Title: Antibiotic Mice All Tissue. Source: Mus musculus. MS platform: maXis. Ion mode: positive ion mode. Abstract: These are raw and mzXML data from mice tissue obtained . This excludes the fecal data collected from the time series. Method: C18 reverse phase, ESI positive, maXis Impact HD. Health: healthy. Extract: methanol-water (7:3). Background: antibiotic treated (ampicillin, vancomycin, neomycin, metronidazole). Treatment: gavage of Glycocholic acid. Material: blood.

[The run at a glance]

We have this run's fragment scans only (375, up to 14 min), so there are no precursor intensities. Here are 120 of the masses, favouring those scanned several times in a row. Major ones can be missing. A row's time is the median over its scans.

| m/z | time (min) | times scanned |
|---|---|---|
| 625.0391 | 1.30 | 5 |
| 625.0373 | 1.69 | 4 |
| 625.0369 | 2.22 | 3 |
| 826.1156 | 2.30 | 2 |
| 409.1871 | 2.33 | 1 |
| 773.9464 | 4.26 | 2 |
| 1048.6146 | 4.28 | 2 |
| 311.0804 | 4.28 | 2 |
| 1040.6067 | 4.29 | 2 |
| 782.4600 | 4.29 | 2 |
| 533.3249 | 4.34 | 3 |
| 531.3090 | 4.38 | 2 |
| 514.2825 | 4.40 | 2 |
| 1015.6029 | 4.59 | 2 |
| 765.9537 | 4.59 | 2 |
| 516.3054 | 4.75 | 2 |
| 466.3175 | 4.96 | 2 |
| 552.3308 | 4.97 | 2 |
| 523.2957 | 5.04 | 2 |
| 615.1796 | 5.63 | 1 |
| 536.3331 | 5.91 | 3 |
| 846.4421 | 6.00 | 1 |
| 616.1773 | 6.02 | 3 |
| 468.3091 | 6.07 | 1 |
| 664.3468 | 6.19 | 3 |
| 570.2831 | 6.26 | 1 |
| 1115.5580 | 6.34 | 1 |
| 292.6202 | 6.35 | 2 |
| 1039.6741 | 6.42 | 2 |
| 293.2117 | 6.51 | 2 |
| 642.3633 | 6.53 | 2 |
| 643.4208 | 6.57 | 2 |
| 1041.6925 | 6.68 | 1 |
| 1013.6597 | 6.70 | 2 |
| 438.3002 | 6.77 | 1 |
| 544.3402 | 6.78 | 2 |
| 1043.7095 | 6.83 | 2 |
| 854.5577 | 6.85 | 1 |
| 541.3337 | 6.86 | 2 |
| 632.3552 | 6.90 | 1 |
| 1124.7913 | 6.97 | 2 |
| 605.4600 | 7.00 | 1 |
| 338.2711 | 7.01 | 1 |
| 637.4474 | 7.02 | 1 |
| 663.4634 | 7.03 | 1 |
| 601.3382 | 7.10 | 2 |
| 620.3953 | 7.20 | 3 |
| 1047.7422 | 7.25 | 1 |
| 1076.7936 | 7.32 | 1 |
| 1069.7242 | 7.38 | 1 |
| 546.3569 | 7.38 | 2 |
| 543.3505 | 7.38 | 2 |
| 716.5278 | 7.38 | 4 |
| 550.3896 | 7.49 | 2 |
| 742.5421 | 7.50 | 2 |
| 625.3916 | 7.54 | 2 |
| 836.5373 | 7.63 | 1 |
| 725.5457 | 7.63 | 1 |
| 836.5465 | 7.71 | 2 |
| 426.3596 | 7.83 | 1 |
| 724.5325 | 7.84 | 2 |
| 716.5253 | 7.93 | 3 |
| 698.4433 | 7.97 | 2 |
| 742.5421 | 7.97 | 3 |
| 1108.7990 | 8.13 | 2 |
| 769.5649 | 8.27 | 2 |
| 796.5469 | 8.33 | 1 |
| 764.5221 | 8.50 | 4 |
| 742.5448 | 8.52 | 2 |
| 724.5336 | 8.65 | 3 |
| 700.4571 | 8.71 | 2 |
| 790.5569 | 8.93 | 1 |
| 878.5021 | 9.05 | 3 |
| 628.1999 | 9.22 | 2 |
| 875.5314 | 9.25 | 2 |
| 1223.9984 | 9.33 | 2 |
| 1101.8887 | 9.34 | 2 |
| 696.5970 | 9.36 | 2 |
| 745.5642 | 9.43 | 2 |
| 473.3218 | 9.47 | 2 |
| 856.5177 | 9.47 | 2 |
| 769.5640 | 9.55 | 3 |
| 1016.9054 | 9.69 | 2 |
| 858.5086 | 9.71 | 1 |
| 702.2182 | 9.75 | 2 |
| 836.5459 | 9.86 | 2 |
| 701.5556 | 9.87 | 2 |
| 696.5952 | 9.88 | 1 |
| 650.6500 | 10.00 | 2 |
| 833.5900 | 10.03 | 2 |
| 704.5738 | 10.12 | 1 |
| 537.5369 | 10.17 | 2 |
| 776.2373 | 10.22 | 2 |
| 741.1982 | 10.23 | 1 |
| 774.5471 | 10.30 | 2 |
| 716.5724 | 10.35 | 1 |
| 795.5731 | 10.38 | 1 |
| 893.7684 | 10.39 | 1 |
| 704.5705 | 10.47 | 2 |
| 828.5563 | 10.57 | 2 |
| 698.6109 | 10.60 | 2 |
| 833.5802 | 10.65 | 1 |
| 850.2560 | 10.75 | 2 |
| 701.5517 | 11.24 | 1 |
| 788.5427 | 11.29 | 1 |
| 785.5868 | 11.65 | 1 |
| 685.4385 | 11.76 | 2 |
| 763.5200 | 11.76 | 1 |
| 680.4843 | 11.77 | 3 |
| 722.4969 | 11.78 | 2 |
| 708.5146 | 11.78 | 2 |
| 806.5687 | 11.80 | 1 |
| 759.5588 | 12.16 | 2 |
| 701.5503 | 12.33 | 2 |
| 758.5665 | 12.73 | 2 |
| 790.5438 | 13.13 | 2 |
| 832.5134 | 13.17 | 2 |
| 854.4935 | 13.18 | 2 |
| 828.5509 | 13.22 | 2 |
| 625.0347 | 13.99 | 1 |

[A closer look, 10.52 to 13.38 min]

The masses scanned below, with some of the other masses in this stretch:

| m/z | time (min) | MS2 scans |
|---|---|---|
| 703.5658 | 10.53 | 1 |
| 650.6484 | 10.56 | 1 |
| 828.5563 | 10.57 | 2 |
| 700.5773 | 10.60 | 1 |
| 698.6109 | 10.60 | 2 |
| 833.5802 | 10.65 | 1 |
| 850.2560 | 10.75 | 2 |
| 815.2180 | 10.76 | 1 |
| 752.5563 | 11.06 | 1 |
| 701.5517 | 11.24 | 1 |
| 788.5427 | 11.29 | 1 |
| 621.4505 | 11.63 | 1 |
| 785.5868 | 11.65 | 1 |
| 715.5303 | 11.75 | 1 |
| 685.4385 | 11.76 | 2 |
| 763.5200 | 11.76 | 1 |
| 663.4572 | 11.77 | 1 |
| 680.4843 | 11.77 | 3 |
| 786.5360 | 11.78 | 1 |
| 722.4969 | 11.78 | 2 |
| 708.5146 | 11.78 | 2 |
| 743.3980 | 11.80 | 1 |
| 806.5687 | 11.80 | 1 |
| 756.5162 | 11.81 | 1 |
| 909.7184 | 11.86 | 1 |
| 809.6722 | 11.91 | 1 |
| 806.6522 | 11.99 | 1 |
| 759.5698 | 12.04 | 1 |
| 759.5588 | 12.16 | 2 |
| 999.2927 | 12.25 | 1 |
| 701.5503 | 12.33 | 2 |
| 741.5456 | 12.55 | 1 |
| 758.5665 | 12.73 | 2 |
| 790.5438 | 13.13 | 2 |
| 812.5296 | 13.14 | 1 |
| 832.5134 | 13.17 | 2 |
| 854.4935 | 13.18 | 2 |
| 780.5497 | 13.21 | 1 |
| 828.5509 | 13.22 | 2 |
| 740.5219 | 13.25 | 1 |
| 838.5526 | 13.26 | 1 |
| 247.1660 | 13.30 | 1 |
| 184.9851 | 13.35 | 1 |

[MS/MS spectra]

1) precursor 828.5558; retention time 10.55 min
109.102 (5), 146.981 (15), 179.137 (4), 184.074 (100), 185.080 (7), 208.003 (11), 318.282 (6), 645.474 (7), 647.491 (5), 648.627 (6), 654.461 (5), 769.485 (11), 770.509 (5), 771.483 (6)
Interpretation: Neutral losses: C3H9N to 769.485. Probably PC 40:9, C48H78NO8P, as [M+H]+. Confidence 0.74.

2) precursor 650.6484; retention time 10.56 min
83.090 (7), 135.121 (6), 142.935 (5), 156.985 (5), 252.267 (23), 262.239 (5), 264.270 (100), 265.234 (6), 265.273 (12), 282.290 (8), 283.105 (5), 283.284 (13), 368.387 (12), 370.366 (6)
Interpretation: Likely formula C42H83NO3 ([M+H]+, ion C42H84NO3+). Confidence 0.90. Class: Sphingolipids.

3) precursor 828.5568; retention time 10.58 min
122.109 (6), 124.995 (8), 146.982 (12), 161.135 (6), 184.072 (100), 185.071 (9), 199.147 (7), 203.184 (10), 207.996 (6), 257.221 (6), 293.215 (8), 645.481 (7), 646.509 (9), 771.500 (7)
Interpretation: Likely formula C48H78NO8P ([M+H]+, ion C48H79NO8P+). Confidence 1.00.

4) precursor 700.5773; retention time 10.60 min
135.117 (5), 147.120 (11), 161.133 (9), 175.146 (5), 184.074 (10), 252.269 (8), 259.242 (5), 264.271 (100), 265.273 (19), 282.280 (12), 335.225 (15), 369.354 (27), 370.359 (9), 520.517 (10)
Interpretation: Low-mass fragments fit 161.133 C12H17+, 135.117 C10H15+. No confident formula. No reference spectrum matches.

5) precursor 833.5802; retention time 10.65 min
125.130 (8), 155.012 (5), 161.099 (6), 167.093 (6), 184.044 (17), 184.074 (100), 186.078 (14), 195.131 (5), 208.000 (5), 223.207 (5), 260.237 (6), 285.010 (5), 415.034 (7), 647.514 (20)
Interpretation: Best ion formula, uncertain: C47H82N2O8P+.

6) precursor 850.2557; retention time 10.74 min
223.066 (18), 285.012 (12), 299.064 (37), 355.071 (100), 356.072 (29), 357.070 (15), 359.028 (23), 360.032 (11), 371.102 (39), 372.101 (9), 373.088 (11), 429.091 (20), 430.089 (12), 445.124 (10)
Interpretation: Reads as siloxane background ion. Confidence 0.95.

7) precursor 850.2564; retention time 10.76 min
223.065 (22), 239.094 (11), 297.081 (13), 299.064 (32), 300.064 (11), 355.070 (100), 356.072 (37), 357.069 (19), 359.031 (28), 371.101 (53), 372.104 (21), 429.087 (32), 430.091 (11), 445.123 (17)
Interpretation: Reads as siloxane background ion. Confidence 0.95.

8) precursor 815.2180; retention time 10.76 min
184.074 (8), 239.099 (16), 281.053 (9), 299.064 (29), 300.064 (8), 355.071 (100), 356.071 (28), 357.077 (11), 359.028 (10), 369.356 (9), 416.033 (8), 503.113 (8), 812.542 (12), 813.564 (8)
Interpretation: Reads as siloxane background ion. Confidence 0.95.

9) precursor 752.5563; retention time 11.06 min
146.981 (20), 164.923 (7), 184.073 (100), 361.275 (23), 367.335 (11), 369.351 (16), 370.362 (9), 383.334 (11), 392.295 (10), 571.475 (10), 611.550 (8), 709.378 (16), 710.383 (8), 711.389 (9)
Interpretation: Likely formula C43H78NO7P ([M+H]+, ion C43H79NO7P+). Confidence 0.76.

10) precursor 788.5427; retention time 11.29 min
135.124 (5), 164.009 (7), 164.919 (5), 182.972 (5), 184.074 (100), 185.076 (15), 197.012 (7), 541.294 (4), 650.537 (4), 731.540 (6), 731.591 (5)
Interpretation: Likely formula C42H78NO10P ([M+H]+, ion C42H79NO10P+). Confidence 0.70. Class: Glycerophospholipids.

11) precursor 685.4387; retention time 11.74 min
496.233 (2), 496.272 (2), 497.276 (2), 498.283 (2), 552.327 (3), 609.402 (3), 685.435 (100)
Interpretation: Best ion formula, uncertain: C42H63NaO4P+. Another ion of the same compound would help confirm this. Confidence 0.77.

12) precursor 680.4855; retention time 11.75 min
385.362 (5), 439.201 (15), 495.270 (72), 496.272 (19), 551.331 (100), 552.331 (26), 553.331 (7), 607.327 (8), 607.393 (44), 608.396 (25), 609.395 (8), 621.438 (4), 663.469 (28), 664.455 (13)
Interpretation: [M+NH4]+ of C42H63O4P; best candidate, uncertain: Tris(2,4-di-tert-butylphenyl)phosphate, CC(C)(C)c1ccc(OP(=O)(Oc2ccc(C(C)(C)C)cc2C(C)(C)C)Oc2ccc(C(C)(C)C)cc2C(C)(C)C)c(C(C)(C)C)c1. Confidence 0.66.
Chance of each structure for C42H63O4P [M+NH4]+:
Tris(2,4-di-tert-butylphenyl)phosphate, CC(C)(C)c1ccc(OP(=O)(Oc2ccc(C(C)(C)C)cc2C(C)(C)C)Oc2ccc(C(C)(C)C)cc2C(C)(C)C)c(C(C)(C)C)c1: 66%
none of these: 34%

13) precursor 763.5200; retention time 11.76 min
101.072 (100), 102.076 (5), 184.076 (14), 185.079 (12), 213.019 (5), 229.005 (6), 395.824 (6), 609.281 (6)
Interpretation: Best ion formula, uncertain: C42H77NaO8P+. Another ion of the same compound would help confirm this.

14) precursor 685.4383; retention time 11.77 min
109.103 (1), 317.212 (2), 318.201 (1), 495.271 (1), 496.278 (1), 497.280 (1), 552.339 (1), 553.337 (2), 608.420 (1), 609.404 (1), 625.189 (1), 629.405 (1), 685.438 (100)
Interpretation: Elutes with scan 12, and together they fit one molecule, C42H63O4P, as [M+NH4]+ there and [M+Na]+ here. That would make the ion C42H63NaO4P+.

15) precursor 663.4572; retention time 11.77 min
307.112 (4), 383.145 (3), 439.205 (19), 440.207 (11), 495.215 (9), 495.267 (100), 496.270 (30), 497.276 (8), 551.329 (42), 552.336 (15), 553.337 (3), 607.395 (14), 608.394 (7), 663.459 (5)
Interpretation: Elutes with scan 12, and the two masses fit one molecule, C42H63O4P, as [M+NH4]+ there and [M+H]+ here. Tris(2,4-di-tert-butylphenyl)phosphate, C42H63O4P, [M+H]+, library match (level 2). SMILES CC(C)(C)c1ccc(OP(=O)(Oc2ccc(C(C)(C)C)cc2C(C)(C)C)Oc2ccc(C(C)(C)C)cc2C(C)(C)C)c(C(C)(C)C)c1

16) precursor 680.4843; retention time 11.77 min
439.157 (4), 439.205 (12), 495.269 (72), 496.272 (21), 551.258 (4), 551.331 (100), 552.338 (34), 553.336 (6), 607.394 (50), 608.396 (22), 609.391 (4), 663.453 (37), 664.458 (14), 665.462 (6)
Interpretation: Elutes with scan 15, and together they fit one molecule, C42H63O4P, as [M+H]+ there and [M+NH4]+ here. Likely Tris(2,4-di-tert-butylphenyl)phosphate, CC(C)(C)c1ccc(OP(=O)(Oc2ccc(C(C)(C)C)cc2C(C)(C)C)Oc2ccc(C(C)(C)C)cc2C(C)(C)C)c(C(C)(C)C)c1 (C42H63O4P, [M+NH4]+). Confidence 0.80.
Chance of each structure for C42H63O4P [M+NH4]+:
Tris(2,4-di-tert-butylphenyl)phosphate, CC(C)(C)c1ccc(OP(=O)(Oc2ccc(C(C)(C)C)cc2C(C)(C)C)Oc2ccc(C(C)(C)C)cc2C(C)(C)C)c(C(C)(C)C)c1: 80%
none of these: 20%

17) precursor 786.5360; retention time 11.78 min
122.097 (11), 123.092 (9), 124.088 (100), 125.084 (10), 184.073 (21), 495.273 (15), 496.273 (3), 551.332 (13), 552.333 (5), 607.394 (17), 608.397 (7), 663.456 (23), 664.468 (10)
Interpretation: Low-mass fragments fit 123.092 C7H11N2+, 122.097 C8H12N+. No confident formula. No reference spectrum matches.

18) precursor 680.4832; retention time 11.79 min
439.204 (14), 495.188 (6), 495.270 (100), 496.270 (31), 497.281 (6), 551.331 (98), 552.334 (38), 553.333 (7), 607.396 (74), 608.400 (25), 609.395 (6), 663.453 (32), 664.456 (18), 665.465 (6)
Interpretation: Appears at about the same time as scan 15, and the two masses fit one molecule, C42H63O4P, as [M+H]+ there and [M+NH4]+ here. The ion is then C42H67NO4P+.

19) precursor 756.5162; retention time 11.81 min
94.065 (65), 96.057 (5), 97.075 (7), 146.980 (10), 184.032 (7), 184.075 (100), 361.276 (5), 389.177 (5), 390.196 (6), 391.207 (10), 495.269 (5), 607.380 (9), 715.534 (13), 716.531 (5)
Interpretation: Probably PS O-35:4, C41H74NO9P, as [M+H]+. Confidence 0.74.

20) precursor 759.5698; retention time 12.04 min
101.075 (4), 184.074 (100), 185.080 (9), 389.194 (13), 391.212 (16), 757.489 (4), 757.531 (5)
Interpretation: Probably PC 34:2, C42H80NO8P, as [M+H]+. What was isolated is the M+1 isotope of that ion. Confidence 0.87.

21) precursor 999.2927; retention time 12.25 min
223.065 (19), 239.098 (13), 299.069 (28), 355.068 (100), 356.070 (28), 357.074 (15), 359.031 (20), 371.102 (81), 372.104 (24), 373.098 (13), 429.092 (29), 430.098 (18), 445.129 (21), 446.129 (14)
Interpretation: Reads as siloxane background ion. Confidence 0.95.

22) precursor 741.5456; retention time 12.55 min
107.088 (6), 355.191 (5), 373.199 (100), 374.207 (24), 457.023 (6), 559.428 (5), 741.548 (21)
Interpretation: Best ion formula, uncertain: C49H73O5+. Confidence 0.56.
Chance of each structure for C49H72O5 [M+H]+:
CC(C)CCCC(C)C1CCC2C3CC=C4CC(OC(=O)c5ccc6cc(OCCCCCCOCC7(C)COC7)ccc6c5)CCC4(C)C3CCC12C: 40%
none of these: 60%

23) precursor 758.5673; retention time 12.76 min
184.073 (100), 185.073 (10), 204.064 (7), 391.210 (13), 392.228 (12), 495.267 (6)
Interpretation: Level 3: PC 34:2 | C42H80NO8P | [M+H]+. Sum composition; the individual chains are not resolved.

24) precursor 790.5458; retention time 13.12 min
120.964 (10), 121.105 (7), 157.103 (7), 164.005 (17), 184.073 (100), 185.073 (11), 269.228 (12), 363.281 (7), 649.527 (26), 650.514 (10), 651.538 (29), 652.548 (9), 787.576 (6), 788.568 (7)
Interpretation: Neutral losses: C2H8NO4P to 649.527. No confident formula. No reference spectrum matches.

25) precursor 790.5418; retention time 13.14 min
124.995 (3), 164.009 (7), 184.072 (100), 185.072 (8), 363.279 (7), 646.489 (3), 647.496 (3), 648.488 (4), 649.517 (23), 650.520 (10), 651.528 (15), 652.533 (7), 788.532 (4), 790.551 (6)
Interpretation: Best ion formula, uncertain: C45H77NO8P+. A better scan would help confirm this. Confidence 0.75.

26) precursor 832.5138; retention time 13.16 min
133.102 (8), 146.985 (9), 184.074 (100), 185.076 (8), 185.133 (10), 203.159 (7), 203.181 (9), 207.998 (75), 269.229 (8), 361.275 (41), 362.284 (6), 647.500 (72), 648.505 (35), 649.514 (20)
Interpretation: Likely formula C46H74NO10P ([M+H]+, ion C46H75NO10P+). Confidence 0.93. Class: Glycerophospholipids.

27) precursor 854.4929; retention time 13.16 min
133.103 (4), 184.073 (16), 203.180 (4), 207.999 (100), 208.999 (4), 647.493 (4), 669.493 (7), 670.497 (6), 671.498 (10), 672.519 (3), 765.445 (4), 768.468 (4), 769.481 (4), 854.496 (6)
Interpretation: Elutes with scan 26, and the two masses fit one molecule, C46H74NO10P, as [M+H]+ there and [M+Na]+ here. That would make the ion C46H74NNaO10P+.

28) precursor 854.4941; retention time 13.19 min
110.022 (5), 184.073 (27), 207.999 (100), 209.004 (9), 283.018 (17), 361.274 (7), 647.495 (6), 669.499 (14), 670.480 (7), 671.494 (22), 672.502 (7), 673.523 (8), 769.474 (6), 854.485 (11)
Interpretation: Elutes with scan 26, and the two masses fit one molecule, C46H74NO10P, as [M+H]+ there and [M+Na]+ here. That would make the ion C46H74NNaO10P+.

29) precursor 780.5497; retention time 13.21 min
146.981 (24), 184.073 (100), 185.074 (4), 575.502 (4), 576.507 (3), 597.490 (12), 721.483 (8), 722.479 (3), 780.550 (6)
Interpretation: Best ion formula, uncertain: C42H80NNaO8P+. Confidence 0.62. Class: Glycerophospholipids.

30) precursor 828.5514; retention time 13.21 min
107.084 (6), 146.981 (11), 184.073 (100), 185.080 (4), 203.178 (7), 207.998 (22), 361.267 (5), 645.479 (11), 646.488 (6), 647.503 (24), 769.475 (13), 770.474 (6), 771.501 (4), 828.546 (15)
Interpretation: Neutral losses: C3H9N to 769.475. Likely formula C48H78NO8P ([M+H]+, ion C48H79NO8P+). Confidence 0.84.

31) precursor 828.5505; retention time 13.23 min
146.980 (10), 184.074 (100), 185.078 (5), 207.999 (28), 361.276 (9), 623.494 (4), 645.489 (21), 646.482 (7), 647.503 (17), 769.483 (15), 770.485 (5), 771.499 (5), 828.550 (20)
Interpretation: Likely formula C48H78NO8P ([M+H]+, ion C48H79NO8P+). Confidence 0.84.

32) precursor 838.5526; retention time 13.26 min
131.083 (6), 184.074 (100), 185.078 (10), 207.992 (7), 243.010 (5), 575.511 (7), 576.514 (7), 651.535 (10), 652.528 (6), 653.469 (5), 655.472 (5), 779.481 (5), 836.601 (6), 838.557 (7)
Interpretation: A weak lead: PC 38:6;O2, C46H80NO10P, [M+H]+. A better scan would help confirm this. Confidence 0.70.

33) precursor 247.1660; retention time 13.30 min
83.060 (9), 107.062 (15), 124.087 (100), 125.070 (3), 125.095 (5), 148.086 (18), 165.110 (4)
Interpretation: Best ion formula, uncertain: C12H19N6+. Confidence 0.74.

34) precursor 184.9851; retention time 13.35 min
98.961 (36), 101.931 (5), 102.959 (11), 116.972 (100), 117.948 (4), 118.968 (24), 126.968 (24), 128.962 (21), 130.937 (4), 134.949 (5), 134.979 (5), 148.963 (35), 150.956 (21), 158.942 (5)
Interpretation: Reads as inorganic or metal-containing ion. Confidence 0.80.

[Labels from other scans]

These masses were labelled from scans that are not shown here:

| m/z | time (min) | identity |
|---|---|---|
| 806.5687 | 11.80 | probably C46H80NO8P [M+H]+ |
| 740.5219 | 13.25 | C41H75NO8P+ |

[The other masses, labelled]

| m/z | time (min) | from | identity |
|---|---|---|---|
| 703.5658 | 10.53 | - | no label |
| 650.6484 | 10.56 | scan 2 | probably C42H83NO3 [M+H]+ |
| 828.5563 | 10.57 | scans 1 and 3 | likely PC 40:9, C48H78NO8P [M+H]+ |
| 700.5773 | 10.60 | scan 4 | no label |
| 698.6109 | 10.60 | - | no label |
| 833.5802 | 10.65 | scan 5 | tentatively C47H82N2O8P+ |
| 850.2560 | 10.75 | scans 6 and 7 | probably a siloxane background ion |
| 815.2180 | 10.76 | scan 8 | probably a siloxane background ion |
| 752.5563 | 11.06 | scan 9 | probably C43H78NO7P [M+H]+ |
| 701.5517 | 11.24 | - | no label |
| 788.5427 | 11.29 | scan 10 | probably C42H78NO10P [M+H]+ |
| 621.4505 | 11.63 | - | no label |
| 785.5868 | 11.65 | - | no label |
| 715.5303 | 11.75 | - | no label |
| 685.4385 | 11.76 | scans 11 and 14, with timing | probably [M+Na]+ of the molecule that gives 663.4572 (putatively Tris(2,4-di-tert-butylphenyl)phosphate), usually a lab contaminant |
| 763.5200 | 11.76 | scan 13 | tentatively C42H77NaO8P+ |
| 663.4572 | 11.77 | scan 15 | putatively Tris(2,4-di-tert-butylphenyl)phosphate, C42H63O4P [M+H]+, usually a lab contaminant |
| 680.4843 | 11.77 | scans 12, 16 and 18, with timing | probably [M+NH4]+ of the molecule that gives 663.4572 (putatively Tris(2,4-di-tert-butylphenyl)phosphate), usually a lab contaminant |
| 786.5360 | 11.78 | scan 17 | no label |
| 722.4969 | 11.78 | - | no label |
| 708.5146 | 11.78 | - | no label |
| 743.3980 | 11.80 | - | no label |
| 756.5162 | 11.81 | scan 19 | likely PS O-35:4, C41H74NO9P [M+H]+ |
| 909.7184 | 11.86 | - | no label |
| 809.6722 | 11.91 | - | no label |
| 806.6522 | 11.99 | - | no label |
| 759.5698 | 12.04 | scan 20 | perhaps an isotope peak of C42H81NO8P+ |
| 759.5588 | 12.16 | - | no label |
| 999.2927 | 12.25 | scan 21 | probably a siloxane background ion |
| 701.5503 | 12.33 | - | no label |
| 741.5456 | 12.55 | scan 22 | tentatively C49H73O5+ |
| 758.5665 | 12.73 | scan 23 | PC 34:2, C42H80NO8P [M+H]+ |
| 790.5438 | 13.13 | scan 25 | tentatively C45H77NO8P+ |
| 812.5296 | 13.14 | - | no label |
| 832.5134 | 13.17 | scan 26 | probably C46H74NO10P [M+H]+ |
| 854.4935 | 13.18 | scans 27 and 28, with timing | probably [M+Na]+ of the molecule that gives 832.5134 (C46H74NO10P) |
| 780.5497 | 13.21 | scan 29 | tentatively C42H80NNaO8P+ |
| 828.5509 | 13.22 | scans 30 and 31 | probably C48H78NO8P [M+H]+ |
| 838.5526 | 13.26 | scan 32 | tentatively PC 38:6;O2, C46H80NO10P [M+H]+ |
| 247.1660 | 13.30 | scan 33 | tentatively C12H19N6+ |
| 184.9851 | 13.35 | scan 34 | probably an inorganic or metal-containing ion |

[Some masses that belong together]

- At 11.77 min, 3 masses probably come from one molecule, putatively Tris(2,4-di-tert-butylphenyl)phosphate (C42H63O4P), usually a lab contaminant: 663.4572 [M+H]+, 685.4385 [M+Na]+ and 680.4843 [M+NH4]+.
- At 13.17 min, 2 masses probably come from one molecule, C46H74NO10P: 832.5134 [M+H]+ and 854.4935 [M+Na]+.